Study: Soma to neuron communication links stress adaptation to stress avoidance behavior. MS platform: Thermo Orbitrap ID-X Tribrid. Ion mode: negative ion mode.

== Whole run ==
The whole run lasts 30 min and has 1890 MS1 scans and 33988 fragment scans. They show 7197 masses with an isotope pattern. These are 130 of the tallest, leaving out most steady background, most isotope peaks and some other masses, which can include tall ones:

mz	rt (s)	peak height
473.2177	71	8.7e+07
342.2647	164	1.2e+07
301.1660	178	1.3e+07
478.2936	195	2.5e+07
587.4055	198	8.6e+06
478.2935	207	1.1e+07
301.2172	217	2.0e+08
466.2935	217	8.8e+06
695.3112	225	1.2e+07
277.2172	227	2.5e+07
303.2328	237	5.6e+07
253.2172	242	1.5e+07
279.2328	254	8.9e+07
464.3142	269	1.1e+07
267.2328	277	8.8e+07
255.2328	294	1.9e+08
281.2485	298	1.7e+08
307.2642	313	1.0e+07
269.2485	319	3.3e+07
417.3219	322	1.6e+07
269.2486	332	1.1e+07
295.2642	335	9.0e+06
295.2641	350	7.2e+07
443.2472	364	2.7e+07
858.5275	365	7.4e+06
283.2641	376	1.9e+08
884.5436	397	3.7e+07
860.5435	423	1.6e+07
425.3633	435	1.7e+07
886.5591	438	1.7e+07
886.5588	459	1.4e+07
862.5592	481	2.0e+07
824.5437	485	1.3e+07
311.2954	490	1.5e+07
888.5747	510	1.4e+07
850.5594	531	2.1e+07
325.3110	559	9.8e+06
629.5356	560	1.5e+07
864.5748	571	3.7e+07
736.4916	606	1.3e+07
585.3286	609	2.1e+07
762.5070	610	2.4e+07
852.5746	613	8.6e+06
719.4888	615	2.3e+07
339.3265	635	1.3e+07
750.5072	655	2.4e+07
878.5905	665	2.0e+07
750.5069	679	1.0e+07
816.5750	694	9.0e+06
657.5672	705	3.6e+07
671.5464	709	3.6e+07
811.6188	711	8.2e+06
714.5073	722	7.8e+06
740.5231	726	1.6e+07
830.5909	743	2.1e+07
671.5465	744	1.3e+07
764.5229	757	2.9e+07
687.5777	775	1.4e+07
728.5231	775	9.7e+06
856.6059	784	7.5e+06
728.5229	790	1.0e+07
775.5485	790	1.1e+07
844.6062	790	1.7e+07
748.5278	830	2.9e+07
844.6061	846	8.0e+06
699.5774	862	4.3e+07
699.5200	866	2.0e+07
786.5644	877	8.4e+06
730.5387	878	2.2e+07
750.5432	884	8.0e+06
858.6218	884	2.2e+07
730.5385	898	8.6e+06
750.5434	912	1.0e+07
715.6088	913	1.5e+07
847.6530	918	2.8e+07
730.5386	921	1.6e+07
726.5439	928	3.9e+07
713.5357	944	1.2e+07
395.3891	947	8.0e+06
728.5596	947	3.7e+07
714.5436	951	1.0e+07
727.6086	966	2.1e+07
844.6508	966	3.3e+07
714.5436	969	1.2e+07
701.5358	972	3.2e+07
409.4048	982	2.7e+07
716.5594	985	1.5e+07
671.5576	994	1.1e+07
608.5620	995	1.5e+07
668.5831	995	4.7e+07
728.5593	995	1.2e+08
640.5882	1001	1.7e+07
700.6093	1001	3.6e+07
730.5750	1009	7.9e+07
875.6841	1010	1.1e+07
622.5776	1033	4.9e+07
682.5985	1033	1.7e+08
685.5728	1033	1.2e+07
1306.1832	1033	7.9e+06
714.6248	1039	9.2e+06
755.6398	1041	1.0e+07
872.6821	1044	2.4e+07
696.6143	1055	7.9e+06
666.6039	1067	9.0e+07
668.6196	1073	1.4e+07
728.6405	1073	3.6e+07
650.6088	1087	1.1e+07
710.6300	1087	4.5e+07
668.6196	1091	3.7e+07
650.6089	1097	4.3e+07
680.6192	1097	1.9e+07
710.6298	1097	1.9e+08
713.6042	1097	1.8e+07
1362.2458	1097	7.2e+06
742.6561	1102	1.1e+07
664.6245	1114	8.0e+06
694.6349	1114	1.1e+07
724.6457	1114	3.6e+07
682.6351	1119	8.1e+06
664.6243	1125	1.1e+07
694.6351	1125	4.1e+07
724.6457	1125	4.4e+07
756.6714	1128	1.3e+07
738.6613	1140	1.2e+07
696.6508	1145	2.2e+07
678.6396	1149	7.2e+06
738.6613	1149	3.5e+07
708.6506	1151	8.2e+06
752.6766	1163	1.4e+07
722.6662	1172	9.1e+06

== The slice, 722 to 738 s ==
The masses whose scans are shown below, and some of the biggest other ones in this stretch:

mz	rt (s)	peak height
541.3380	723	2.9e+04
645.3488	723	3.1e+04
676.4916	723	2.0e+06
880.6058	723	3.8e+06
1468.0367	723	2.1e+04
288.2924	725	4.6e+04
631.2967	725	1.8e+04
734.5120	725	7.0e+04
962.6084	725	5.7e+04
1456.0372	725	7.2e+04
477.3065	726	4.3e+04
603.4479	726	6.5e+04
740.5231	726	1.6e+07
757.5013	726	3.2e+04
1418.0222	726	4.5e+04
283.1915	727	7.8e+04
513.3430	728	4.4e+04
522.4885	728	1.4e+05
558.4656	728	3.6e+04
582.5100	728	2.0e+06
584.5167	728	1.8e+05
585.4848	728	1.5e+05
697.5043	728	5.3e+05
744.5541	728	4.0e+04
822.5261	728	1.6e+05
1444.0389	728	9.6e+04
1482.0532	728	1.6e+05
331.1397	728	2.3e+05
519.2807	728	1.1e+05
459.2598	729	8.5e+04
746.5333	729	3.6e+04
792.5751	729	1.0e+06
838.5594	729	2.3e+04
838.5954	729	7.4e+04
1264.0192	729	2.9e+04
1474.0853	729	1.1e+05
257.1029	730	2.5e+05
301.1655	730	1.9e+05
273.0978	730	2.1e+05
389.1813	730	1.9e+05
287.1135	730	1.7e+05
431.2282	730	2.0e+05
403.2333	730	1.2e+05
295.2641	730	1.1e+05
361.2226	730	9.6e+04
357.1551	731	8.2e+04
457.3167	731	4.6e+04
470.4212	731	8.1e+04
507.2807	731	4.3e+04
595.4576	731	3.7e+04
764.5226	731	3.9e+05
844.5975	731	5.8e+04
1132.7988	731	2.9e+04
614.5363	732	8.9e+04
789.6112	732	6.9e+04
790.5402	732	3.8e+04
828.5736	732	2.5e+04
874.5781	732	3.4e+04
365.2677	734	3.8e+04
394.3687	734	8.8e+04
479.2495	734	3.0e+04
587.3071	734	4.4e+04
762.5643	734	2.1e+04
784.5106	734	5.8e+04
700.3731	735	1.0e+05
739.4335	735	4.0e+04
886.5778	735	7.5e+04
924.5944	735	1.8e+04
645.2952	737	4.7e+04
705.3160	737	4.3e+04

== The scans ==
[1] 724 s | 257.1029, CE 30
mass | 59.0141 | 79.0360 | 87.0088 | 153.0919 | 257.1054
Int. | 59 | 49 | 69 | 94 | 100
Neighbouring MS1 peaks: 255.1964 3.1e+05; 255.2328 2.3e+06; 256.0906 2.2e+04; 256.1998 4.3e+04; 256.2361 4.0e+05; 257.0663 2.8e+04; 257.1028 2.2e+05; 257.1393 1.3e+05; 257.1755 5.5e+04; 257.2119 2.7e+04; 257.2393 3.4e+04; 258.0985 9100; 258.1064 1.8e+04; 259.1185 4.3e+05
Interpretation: Composition C12H17O6-; not identified further.
Peaks: 59.0141 = C2H3O2-; 87.0088 = C3H3O3-; 153.0919 = C9H13O2-; 257.1054 = C12H17O6- (precursor)

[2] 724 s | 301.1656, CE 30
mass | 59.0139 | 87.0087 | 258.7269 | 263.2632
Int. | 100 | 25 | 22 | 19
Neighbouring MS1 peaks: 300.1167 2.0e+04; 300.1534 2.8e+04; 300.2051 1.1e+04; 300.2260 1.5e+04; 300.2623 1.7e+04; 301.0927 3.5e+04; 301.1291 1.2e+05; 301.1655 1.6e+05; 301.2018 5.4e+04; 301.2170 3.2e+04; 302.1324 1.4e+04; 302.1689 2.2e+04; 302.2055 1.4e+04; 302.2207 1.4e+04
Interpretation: Composition C15H25O6-; not identified further.
Peaks: 59.0139 = C2H3O2-; 87.0087 = C3H3O3-

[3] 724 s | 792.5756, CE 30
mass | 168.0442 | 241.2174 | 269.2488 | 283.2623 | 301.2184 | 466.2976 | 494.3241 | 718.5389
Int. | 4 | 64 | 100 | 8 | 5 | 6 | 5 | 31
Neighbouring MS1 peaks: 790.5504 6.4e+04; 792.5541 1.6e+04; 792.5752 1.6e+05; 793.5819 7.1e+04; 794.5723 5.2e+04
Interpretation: The fragments point to phosphatidylcholine: PC 15:0_17:0, C40H80NO8P, [M+CH3COO]-. Branching and the place of the chain on the backbone are not determined.
Peaks: 241.2174 = C15H29O2-; 269.2488 = C17H33O2-; 494.3241 = C24H49NO7P-; 718.5389 = C39H77NO8P-

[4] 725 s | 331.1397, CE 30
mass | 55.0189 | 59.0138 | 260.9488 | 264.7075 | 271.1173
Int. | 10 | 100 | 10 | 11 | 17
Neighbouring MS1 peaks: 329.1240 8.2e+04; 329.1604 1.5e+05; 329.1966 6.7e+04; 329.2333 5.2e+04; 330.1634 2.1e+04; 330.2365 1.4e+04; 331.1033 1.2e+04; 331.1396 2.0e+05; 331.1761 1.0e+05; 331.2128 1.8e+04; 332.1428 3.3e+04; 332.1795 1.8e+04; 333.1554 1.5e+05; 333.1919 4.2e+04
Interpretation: Composition C15H23O8-; not identified further.
Peaks: 55.0189 = C3H3O-; 59.0138 = C2H3O2-

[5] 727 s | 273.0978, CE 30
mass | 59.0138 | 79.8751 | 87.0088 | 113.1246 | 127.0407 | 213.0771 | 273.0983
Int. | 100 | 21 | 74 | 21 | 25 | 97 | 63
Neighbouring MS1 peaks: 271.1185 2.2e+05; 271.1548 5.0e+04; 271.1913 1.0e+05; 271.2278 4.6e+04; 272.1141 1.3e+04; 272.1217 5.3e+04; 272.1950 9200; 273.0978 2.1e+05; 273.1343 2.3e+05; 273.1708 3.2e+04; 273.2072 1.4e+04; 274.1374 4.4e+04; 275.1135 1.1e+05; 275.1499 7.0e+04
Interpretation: Composition C12H17O7-; not identified further.
Peaks: 59.0138 = C2H3O2-; 87.0088 = C3H3O3-; 127.0407 = C6H7O3-; 213.0771 = C10H13O5-; 273.0983 = C12H17O7- (precursor)

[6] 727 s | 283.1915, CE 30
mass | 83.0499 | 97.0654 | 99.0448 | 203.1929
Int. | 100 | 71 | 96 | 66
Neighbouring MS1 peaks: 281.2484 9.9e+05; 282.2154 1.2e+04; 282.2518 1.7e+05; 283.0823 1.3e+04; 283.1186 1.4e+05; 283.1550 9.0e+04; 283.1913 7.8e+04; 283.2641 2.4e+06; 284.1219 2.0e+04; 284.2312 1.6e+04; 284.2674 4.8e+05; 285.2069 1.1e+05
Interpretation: Composition C16H27O4-; not identified further.
Peaks: 83.0499 = C5H7O-; 97.0654 = C6H9O-; 99.0448 = C5H7O2-

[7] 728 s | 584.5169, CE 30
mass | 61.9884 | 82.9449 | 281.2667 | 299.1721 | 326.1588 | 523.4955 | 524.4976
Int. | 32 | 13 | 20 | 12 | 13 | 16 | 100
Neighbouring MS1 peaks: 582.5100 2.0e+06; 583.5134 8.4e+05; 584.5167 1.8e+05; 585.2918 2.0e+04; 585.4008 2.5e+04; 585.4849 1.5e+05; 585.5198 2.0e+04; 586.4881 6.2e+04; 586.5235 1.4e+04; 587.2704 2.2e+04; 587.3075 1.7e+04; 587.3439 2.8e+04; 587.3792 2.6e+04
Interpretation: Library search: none. Formula candidates: C35H71NO3P- 0.18.

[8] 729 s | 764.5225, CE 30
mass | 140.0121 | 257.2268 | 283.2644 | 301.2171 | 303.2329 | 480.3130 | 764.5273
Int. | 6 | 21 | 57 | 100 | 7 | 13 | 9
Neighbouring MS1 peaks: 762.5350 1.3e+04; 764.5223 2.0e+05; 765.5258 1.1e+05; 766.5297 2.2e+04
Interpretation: Fragments are those of a phosphatidylethanolamine. Mass fits PE 18:0_20:5, C43H76NO8P, as [M-H]-.
Peaks: 140.0121 = C2H7NO4P-; 257.2268 = C19H29-; 283.2644 = C18H35O2-; 301.2171 = C20H29O2-; 303.2329 = C20H31O2-; 764.5273 = C43H75NO8P- (precursor)

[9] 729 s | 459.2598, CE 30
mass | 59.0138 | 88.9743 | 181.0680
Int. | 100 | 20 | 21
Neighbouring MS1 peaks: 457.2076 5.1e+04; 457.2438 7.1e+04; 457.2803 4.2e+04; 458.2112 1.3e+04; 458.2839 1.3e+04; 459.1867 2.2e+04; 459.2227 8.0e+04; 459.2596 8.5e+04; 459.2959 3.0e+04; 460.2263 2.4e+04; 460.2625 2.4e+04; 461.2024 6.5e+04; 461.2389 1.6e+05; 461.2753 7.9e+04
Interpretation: Best ion formula, uncertain: C23H39O9-. This scan alone may not settle the call. The spectrum may be mixed.
Peaks: 59.0138 = C2H3O2-

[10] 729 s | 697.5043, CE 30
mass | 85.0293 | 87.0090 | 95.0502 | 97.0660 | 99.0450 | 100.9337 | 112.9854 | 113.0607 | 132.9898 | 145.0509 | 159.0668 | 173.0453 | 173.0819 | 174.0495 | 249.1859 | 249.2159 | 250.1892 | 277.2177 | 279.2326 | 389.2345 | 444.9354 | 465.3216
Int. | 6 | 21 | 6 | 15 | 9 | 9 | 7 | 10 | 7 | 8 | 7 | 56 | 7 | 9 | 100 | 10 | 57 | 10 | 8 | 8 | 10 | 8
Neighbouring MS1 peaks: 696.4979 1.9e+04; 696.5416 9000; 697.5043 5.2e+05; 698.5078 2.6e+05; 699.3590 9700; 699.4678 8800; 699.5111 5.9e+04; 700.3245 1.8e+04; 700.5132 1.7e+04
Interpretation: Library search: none. No confident formula.

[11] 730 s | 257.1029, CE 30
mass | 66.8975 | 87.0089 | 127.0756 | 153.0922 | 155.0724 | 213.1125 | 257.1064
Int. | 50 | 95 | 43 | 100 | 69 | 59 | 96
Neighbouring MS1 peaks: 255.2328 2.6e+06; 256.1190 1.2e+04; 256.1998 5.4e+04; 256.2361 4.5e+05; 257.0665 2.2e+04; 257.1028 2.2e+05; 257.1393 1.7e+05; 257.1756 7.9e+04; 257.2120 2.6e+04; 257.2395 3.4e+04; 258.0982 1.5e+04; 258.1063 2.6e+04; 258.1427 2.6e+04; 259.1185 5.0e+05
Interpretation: Composition C12H17O6-; not identified further.
Peaks: 87.0089 = C3H3O3-; 127.0756 = C7H11O2-; 153.0922 = C9H13O2-; 213.1125 = C11H17O4-

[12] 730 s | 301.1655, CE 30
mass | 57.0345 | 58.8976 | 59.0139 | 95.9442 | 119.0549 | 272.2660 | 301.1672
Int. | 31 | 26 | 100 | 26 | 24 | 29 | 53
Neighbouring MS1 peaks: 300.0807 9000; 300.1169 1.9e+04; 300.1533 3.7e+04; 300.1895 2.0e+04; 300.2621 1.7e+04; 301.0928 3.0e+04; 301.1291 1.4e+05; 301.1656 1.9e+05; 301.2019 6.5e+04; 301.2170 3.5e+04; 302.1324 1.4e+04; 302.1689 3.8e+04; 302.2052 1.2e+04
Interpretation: Best ion formula, uncertain: C15H25O6-. The spectrum may be mixed.
Peaks: 57.0345 = C3H5O-; 59.0139 = C2H3O2-; 301.1672 = C15H25O6- (precursor)

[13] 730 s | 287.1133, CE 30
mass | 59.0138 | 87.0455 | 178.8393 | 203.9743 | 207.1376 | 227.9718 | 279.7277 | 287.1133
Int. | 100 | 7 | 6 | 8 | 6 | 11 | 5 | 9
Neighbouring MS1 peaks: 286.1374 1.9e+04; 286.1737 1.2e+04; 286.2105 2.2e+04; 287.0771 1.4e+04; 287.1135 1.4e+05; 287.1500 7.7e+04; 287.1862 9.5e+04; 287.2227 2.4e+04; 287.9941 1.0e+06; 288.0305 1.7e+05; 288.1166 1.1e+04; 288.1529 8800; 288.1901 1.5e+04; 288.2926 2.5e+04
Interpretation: Best ion formula, uncertain: C13H19O7-. The spectrum may be mixed.
Peaks: 59.0138 = C2H3O2-; 87.0455 = C4H7O2-; 287.1133 = C13H19O7- (precursor)

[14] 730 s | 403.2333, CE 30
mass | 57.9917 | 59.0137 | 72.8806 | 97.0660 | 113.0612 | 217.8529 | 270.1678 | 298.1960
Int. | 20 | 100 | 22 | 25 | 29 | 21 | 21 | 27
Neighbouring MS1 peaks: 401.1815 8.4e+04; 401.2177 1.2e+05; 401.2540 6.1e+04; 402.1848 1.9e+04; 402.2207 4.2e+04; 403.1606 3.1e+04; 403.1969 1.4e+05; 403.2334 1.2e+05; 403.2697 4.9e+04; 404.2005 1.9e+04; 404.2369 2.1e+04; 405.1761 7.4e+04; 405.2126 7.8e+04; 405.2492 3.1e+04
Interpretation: Composition C20H35O8-; not identified further. This scan alone may not settle the call. The spectrum may be mixed.
Peaks: 59.0137 = C2H3O2-; 97.0660 = C6H9O-; 113.0612 = C6H9O2-

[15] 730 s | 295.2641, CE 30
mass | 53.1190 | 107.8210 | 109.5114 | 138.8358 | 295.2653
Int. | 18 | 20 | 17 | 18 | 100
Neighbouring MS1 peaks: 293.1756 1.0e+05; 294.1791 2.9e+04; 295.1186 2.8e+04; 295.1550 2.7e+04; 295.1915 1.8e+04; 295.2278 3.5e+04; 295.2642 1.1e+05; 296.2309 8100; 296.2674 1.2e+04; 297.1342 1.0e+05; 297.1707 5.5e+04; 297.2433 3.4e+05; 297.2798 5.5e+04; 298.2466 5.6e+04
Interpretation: Composition C19H35O2-; not identified further. This scan alone may not settle the call.

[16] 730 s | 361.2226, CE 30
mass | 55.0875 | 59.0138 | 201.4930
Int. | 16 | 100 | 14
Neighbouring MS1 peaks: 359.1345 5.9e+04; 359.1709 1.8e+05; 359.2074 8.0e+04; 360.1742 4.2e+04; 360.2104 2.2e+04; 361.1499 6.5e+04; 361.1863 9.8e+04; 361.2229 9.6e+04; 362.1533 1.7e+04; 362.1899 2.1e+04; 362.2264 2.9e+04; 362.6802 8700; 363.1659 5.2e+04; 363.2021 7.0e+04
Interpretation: Composition C18H33O7-; not identified further. This scan alone may not settle the call. The spectrum may be mixed.
Peaks: 59.0138 = C2H3O2-

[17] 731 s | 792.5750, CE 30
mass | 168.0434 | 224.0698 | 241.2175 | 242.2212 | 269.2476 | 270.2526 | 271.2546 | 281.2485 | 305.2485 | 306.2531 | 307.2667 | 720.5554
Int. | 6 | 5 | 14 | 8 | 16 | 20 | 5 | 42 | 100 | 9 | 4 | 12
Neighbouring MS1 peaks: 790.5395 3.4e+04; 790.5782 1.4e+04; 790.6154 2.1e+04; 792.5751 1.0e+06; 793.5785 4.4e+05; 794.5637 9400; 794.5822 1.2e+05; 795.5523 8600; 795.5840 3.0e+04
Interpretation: A weak lead: PC 33:0, C41H82NO8P, [M+HCOO]-.
Peaks: 168.0434 = C4H11NO4P-; 224.0698 = C7H15NO5P-; 241.2175 = C15H29O2-; 269.2476 = C17H33O2-; 281.2485 = C18H33O2-; 305.2485 = C20H33O2-; 720.5554 = C39H79NO8P-

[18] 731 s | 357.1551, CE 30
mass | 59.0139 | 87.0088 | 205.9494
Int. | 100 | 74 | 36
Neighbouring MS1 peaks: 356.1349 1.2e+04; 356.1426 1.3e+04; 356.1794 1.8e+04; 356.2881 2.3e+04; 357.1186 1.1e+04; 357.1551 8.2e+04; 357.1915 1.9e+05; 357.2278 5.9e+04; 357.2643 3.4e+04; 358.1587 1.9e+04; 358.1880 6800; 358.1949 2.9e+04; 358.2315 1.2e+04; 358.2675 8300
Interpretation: Composition C17H25O8-; not identified further.
Peaks: 59.0139 = C2H3O2-; 87.0088 = C3H3O3-

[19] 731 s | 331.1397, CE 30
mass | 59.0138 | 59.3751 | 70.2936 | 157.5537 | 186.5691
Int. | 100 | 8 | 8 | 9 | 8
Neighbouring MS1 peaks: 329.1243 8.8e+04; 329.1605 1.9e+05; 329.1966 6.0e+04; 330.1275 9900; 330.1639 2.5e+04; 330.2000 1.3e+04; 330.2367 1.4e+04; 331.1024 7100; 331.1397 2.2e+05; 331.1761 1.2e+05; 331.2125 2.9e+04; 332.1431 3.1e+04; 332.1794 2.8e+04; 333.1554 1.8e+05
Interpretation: Composition C15H23O8-; not identified further. This scan alone may not settle the call.
Peaks: 59.0138 = C2H3O2-

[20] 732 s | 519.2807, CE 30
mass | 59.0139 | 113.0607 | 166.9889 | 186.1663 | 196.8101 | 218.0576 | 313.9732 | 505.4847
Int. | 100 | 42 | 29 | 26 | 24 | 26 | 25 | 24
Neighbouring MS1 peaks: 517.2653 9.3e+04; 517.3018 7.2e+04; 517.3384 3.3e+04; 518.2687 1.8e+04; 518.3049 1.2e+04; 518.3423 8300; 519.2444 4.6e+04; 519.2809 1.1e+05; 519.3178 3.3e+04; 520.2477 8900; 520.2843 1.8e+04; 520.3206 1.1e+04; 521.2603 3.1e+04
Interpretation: Best ion formula, uncertain: C25H43O11-. This scan alone may not settle the call.
Peaks: 59.0139 = C2H3O2-; 113.0607 = C6H9O2-; 218.0576 = C12H10O4-•

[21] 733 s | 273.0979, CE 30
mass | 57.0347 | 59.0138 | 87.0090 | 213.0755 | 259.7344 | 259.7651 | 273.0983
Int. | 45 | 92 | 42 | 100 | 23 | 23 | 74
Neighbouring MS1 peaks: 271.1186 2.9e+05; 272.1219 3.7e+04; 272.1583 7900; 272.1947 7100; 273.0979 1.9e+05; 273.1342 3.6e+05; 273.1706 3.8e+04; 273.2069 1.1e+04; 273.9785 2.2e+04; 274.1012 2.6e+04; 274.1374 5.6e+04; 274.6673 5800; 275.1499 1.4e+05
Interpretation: Composition C12H17O7-; not identified further. The spectrum may be mixed.
Peaks: 57.0347 = C3H5O-; 59.0138 = C2H3O2-; 87.0090 = C3H3O3-; 273.0983 = C12H17O7- (precursor)

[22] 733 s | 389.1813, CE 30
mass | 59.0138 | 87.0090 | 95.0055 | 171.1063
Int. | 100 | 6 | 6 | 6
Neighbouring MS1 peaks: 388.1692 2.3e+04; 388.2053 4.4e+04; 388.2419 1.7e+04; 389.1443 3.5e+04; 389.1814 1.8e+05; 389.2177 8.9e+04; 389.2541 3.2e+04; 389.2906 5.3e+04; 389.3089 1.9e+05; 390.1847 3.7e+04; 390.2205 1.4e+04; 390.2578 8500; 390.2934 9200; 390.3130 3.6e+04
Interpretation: Composition C18H29O9-; not identified further.
Peaks: 59.0138 = C2H3O2-; 87.0090 = C3H3O3-

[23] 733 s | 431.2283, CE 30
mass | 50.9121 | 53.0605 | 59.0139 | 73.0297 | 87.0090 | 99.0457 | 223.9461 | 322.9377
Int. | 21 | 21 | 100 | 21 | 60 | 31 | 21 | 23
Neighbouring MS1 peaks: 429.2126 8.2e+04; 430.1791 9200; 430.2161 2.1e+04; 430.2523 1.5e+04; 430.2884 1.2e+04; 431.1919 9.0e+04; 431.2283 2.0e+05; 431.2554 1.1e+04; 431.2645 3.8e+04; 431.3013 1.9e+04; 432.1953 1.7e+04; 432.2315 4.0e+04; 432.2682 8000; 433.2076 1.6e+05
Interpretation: Composition C21H35O9-; not identified further.
Peaks: 59.0139 = C2H3O2-; 73.0297 = C3H5O2-; 87.0090 = C3H3O3-; 99.0457 = C5H7O2-

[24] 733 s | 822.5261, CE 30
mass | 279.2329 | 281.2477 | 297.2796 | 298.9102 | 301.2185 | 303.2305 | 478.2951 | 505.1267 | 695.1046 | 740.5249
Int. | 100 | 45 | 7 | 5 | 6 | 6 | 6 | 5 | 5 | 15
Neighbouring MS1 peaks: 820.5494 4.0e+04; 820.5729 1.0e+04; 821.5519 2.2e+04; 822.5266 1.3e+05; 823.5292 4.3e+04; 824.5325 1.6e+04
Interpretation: Best ion formula, uncertain: C43H78NNaO10P-. This ion alone may not settle the call.
Peaks: 279.2329 = C18H31O2-; 281.2477 = C18H33O2-; 297.2796 = C19H37O2-; 303.2305 = C18H32NaO2-; 478.2951 = C23H45NO7P-; 740.5249 = C41H75NO8P-

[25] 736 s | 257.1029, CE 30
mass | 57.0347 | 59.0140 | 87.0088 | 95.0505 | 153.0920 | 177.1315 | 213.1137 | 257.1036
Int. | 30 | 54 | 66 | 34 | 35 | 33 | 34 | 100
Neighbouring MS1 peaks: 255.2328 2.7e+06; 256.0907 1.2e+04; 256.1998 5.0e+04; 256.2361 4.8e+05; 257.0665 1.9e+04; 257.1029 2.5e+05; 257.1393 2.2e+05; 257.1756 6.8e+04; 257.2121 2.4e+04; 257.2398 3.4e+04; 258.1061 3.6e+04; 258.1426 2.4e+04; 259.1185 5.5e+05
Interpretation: Composition C12H17O6-; not identified further.
Peaks: 57.0347 = C3H5O-; 59.0140 = C2H3O2-; 87.0088 = C3H3O3-; 95.0505 = C6H7O-; 153.0920 = C9H13O2-; 213.1137 = C11H17O4-; 257.1036 = C12H17O6- (precursor)

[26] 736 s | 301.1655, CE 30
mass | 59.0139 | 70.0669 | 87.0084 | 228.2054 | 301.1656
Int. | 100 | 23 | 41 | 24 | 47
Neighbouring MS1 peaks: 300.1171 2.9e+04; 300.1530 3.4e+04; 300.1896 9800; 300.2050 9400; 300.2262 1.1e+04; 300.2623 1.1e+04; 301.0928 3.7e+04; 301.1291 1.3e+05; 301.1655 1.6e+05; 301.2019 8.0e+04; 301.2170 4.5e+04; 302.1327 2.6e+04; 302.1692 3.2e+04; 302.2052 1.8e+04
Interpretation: Composition C15H25O6-; not identified further.
Peaks: 59.0139 = C2H3O2-; 87.0084 = C3H3O3-; 301.1656 = C15H25O6- (precursor)

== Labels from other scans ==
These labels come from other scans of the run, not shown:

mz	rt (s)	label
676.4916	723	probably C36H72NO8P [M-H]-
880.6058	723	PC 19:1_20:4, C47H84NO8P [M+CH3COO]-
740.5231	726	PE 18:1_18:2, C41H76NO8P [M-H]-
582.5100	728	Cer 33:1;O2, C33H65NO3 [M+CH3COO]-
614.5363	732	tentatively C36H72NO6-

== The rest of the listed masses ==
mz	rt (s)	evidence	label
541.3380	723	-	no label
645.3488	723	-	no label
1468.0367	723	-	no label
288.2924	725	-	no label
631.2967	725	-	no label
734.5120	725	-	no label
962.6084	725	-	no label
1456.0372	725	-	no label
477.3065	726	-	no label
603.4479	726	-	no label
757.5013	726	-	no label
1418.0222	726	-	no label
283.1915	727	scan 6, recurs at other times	C16H27O4- (perhaps background, or a peak's tail)
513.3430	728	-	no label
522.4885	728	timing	probably [M-H]- of the molecule that gives 582.5100 (Cer 33:1;O2)
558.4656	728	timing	probably [M+Cl]- of the molecule that gives 582.5100 (Cer 33:1;O2)
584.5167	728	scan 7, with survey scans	probably an isotope peak of 582.5100
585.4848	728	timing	probably [M+NO3]- of the molecule that gives 582.5100 (Cer 33:1;O2)
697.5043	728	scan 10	no label
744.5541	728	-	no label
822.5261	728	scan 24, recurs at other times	tentatively C43H78NNaO10P- (perhaps background, or a peak's tail)
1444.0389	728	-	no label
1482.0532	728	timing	probably [2M-H]- of the molecule that gives 740.5231 (PE 18:1_18:2)
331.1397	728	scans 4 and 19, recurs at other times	C15H23O8- (perhaps background, or a peak's tail)
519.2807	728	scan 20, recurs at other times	tentatively C25H43O11- (perhaps background, or a peak's tail)
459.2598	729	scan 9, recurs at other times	tentatively C23H39O9- (the spectrum may be mixed) (perhaps background, or a peak's tail)
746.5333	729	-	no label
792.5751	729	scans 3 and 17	PC 15:0_17:0, C40H80NO8P [M+CH3COO]-
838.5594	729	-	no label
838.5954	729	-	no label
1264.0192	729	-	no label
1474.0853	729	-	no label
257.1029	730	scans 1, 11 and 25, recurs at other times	C12H17O6- (perhaps background, or a peak's tail)
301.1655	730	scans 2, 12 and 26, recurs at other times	C15H25O6- (perhaps background, or a peak's tail)
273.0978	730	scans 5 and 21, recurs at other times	C12H17O7- (perhaps background, or a peak's tail)
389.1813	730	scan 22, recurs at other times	C18H29O9- (perhaps background, or a peak's tail)
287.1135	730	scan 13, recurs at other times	tentatively C13H19O7- (the spectrum may be mixed) (perhaps background, or a peak's tail)
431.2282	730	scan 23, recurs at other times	C21H35O9- (perhaps background, or a peak's tail)
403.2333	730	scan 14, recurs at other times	probably C20H35O8- (the spectrum may be mixed) (perhaps background, or a peak's tail)
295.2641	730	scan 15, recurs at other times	probably C19H35O2- (perhaps background, or a peak's tail)
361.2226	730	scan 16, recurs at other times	probably C18H33O7- (the spectrum may be mixed) (perhaps background, or a peak's tail)
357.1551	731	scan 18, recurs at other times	C17H25O8- (perhaps background, or a peak's tail)
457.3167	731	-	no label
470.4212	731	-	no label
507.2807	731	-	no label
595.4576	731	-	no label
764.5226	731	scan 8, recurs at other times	PE 18:0_20:5, C43H76NO8P [M-H]- (perhaps background, or a peak's tail)
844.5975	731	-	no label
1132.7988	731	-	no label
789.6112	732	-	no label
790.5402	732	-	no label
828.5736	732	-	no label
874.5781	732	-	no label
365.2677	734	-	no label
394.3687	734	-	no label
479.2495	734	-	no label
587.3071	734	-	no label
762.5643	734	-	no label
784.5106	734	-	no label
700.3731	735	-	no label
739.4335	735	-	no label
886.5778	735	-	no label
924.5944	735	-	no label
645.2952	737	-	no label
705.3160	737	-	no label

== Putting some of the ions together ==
- At 726 s, 2 masses probably come from one molecule, PE 18:1_18:2 (C41H76NO8P): 740.5231 [M-H]- and 1482.0532 [2M-H]-.
- At 728 s, 4 masses probably come from one molecule, Cer 33:1;O2 (C33H65NO3): 582.5100 [M+CH3COO]-, 522.4885 [M-H]-, 558.4656 [M+Cl]- and 585.4848 [M+NO3]-.